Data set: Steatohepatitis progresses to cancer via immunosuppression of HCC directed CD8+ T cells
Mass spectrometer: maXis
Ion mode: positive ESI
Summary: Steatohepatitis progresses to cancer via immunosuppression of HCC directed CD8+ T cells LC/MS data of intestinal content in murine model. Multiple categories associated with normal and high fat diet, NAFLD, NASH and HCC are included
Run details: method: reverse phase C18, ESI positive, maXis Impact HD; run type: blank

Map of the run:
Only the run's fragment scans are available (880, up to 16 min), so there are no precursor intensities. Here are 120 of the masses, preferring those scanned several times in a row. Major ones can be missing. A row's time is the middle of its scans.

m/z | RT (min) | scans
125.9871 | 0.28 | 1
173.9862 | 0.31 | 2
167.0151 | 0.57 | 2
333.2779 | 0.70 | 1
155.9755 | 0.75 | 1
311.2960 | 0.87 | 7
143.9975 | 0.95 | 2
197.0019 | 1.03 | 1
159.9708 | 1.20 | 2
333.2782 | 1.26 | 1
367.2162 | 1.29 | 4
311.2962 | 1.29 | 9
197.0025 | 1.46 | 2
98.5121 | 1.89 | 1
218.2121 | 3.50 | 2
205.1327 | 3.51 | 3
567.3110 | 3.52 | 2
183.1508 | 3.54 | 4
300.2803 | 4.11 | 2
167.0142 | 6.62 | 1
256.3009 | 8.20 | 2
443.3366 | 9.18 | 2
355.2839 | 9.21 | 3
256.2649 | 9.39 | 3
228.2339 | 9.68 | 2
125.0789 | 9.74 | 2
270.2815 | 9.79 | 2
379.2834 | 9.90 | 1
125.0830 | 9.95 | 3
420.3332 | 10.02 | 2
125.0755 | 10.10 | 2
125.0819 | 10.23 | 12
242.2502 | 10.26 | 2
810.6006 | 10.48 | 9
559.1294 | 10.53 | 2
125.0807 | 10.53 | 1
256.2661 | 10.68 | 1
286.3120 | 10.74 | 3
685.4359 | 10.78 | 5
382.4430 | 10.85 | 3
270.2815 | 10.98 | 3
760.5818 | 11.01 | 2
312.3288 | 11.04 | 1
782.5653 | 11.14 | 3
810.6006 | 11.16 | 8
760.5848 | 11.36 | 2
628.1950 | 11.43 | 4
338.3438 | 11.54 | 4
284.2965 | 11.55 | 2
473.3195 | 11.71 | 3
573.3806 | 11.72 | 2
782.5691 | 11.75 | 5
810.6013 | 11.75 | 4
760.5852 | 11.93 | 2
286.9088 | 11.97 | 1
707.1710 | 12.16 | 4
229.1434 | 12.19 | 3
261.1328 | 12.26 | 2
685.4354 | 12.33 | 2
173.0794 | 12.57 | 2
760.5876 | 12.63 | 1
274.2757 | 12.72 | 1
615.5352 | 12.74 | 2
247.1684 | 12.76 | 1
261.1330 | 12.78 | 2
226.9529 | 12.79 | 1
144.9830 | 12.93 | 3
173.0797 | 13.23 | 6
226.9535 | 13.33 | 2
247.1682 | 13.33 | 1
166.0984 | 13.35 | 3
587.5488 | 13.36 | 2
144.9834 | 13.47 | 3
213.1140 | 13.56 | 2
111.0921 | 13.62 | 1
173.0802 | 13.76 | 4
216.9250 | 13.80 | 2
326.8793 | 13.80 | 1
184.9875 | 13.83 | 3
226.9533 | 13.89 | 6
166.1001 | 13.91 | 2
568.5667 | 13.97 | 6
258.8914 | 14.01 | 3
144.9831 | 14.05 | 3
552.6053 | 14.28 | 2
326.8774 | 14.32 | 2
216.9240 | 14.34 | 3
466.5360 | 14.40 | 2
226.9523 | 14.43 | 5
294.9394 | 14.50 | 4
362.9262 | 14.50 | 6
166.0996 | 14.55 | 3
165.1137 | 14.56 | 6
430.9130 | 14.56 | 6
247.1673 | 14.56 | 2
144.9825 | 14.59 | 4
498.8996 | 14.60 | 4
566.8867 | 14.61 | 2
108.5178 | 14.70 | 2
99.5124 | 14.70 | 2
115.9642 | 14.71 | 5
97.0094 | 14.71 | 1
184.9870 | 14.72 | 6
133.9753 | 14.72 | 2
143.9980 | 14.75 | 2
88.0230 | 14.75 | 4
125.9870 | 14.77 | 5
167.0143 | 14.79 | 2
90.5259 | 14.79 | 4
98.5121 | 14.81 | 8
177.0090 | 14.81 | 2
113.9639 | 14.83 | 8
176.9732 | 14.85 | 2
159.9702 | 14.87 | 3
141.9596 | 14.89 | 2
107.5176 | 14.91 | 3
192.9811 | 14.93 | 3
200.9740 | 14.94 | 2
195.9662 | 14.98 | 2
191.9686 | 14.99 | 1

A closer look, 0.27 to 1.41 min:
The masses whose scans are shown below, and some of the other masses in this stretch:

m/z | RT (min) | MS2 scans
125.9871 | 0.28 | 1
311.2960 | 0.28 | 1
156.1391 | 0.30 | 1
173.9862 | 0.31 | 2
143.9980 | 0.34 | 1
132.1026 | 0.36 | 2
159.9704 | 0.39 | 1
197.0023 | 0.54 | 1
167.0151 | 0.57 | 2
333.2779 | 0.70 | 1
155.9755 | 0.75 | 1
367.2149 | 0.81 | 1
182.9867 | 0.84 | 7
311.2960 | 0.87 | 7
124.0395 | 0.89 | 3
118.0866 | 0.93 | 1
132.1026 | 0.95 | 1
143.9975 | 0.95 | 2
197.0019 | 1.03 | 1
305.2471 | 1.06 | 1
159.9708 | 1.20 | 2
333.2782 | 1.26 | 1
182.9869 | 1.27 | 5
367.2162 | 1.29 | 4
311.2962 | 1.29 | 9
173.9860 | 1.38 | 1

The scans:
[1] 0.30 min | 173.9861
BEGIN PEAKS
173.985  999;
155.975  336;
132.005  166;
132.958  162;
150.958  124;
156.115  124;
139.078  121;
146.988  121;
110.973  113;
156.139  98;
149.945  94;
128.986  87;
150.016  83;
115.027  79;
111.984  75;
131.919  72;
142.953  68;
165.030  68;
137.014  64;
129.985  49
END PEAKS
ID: Reads as inorganic or metal-containing ion. A better scan would help confirm this. Confidence 0.75.

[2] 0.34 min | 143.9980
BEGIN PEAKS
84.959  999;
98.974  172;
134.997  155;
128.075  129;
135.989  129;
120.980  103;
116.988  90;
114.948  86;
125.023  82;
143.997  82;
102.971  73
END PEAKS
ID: Ion formula probably C3H8Cl2NO+. This ion alone may not settle the call. Much of the strong signal is not assigned to this ion.

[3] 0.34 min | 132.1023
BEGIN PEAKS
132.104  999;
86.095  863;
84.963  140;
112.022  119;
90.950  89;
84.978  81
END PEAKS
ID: By mass alone: 86.095 C5H12N+. Tentative formulas, best first: C6H14NO2+, score 0.22. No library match.

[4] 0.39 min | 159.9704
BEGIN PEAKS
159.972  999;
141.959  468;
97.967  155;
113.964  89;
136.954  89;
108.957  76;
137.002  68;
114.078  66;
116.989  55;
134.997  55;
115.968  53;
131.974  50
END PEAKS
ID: Ion formula probably C4H2NO4S+. This spectrum alone may not be enough to confirm it.

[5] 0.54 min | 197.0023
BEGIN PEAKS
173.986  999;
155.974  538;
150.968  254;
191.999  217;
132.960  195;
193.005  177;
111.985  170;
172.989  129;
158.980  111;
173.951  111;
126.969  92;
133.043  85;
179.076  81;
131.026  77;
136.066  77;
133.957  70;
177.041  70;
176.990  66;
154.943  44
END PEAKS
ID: Reads as inorganic or metal-containing ion. Confidence 0.80.

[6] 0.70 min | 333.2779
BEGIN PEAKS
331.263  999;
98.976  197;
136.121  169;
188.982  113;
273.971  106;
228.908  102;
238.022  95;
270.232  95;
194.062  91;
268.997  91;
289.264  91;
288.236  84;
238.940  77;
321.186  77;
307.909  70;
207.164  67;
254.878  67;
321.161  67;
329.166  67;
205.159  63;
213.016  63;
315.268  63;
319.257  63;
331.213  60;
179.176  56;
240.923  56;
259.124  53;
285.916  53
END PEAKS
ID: Tentative formulas, best first: C22H37O2+, score 0.13. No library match.

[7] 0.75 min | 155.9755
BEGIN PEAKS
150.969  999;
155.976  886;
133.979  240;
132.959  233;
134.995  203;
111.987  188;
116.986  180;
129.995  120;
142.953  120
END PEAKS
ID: Reads as inorganic or metal-containing ion. Confidence 0.80.

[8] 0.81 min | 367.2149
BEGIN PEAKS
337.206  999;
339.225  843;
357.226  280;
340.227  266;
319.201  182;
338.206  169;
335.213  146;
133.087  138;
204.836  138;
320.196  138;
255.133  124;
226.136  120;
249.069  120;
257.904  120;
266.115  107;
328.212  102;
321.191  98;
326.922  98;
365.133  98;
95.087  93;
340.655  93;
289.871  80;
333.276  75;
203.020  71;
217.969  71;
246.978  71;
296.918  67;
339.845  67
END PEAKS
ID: Mass differences fit CH2O to 337.206. By mass alone: 95.087 C7H11+. No formula scored well. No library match.

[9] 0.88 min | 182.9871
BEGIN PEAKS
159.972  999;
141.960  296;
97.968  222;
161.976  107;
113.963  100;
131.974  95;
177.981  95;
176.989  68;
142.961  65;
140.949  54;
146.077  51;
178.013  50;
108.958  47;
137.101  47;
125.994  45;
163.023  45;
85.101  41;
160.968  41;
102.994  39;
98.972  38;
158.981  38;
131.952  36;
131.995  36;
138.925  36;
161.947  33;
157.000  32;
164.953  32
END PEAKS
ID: Reads as inorganic or metal-containing ion. Confidence 0.80.

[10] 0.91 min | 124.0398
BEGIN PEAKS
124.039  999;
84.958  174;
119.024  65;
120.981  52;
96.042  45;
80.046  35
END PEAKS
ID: Ion formula probably C6H6NO2+. A better scan would help confirm this.

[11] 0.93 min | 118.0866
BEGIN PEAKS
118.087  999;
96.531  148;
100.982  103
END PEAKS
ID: Ion formula probably C5H12NO2+. A better scan would help confirm this.

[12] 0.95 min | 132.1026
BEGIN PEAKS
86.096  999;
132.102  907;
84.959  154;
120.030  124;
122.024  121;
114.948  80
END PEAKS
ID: Likely formula C6H13NO2 ([M+H]+, ion C6H14NO2+). Confidence 0.92.
Possible structures for C6H13NO2 [M+H]+ (probability):
  0.26 Isoleucine, CCC(C)C(N)C(=O)O
  0.05 Leucine, CC(C)CC(N)C(=O)O
  0.69 something else
Annotated peaks:
  86.096 C5H12N+
  132.102 precursor

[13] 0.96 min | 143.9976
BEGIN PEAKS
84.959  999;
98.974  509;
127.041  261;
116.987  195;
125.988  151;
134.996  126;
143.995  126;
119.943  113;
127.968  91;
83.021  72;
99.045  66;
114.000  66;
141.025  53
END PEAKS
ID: Reads as inorganic or metal-containing ion. Confidence 0.80.

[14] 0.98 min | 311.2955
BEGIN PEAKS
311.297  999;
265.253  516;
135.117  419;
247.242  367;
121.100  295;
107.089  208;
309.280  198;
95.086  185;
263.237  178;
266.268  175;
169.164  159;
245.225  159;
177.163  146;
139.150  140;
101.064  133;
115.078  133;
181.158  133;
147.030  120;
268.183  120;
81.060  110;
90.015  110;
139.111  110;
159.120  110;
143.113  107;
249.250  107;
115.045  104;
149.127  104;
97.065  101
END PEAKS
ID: Tentatively the lipid FA 18:1 ethyl ester (C20H38O2, [M+H]+). Confidence 0.57.
Annotated peaks:
  95.086 C7H11+
  97.065 C6H9O+
  121.100 C9H13+
  135.117 C10H15+
  139.111 C9H15O+
  181.158 C12H21O+
  245.225 C18H29+
  247.242 C18H31+
  263.237 C18H31O+
  265.253 C18H33O+
  311.297 precursor

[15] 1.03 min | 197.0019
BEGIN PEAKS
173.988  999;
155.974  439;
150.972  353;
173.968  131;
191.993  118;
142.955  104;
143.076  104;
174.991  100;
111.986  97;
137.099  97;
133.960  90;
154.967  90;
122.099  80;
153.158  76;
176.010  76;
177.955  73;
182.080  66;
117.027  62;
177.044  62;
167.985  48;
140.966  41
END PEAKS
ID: Reads as inorganic or metal-containing ion. Confidence 0.80.

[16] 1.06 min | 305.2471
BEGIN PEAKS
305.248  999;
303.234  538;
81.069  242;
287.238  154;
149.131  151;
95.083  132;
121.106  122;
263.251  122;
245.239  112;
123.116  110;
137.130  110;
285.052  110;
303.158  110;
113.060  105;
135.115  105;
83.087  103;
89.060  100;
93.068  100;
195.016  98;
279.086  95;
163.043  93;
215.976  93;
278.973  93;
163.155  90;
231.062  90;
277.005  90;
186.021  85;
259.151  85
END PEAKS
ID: Composition C20H33O2+; not identified further.

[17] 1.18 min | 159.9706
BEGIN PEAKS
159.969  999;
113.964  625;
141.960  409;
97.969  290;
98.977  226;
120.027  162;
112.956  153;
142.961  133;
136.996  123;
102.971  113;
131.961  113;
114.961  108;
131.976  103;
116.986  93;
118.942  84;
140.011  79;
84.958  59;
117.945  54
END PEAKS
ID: Reads as inorganic or metal-containing ion. Confidence 0.80.

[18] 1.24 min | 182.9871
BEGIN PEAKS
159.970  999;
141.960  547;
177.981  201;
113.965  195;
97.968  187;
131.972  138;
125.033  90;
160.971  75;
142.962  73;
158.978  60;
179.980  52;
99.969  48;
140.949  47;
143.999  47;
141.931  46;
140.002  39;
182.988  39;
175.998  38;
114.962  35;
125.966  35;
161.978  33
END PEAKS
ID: Reads as inorganic or metal-containing ion. Confidence 0.80.

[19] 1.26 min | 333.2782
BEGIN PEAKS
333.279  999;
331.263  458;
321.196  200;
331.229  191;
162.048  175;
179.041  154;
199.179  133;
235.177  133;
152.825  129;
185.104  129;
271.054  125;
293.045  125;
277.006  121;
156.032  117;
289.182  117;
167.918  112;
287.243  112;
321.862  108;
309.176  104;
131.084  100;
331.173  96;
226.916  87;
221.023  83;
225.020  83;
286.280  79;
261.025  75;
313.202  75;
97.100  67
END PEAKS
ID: Ion formula probably C22H37O2+. A better scan would help confirm this.

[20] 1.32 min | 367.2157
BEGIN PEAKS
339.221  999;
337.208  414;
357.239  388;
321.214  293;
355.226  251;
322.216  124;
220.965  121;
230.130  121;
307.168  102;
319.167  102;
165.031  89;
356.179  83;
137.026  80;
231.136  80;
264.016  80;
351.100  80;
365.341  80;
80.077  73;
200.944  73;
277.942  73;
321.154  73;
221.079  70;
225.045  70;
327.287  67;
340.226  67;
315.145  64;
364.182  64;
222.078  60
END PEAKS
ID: Mass differences fit CO to 339.221, CH2O to 337.208. No formula scored well. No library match.

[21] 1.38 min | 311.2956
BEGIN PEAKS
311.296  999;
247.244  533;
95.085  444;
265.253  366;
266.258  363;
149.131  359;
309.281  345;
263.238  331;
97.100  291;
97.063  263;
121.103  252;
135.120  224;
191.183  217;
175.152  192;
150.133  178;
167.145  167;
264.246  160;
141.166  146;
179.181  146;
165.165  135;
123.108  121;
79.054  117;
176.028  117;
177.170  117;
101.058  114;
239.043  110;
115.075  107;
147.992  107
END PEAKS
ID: Likely formula C20H38O2 ([M+H]+, ion C20H39O2+). Confidence 0.79.
Annotated peaks:
  79.054 C6H7+
  95.085 C7H11+
  97.063 C6H9O+
  97.100 C7H13+
  115.075 C6H11O2+
  149.131 C11H17+
  165.165 C12H21+
  179.181 C13H23+
  247.244 C18H31+
  263.238 C18H31O+
  265.253 C18H33O+
  311.296 precursor

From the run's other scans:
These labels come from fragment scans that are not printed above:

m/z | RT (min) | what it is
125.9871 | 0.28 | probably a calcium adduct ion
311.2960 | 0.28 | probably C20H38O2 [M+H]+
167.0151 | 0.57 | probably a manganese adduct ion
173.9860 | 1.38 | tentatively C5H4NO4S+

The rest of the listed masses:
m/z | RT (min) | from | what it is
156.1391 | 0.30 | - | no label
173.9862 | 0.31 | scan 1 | probably an inorganic or metal-containing ion
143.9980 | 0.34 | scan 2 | tentatively C3H8Cl2NO+ (the spectrum may be mixed)
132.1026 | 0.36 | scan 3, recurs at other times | no label (perhaps background, or a peak's tail)
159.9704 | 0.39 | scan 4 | tentatively C4H2NO4S+
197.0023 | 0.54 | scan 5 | probably an inorganic or metal-containing ion
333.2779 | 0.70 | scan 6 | no label
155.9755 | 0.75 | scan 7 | probably an inorganic or metal-containing ion
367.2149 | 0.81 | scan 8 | no label
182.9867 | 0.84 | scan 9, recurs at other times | probably an inorganic or metal-containing ion (perhaps background, or a peak's tail)
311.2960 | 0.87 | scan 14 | tentatively FA 18:1 ethyl ester, C20H38O2 [M+H]+
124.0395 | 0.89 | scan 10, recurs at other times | tentatively C6H6NO2+ (perhaps background, or a peak's tail)
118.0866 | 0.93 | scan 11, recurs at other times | tentatively C5H12NO2+ (perhaps background, or a peak's tail)
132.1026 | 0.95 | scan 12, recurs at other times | probably C6H13NO2 [M+H]+ (perhaps background, or a peak's tail)
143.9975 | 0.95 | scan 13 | probably an inorganic or metal-containing ion
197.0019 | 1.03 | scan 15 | probably an inorganic or metal-containing ion
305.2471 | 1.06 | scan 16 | probably C20H33O2+
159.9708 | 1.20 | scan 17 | probably an inorganic or metal-containing ion
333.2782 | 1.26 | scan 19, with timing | tentatively C22H37O2+, though it may just be [M+Na]+ of the molecule that gives 311.2962 (C20H38O2)
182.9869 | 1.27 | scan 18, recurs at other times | probably an inorganic or metal-containing ion (perhaps background, or a peak's tail)
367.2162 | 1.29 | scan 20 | no label
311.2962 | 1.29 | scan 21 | probably C20H38O2 [M+H]+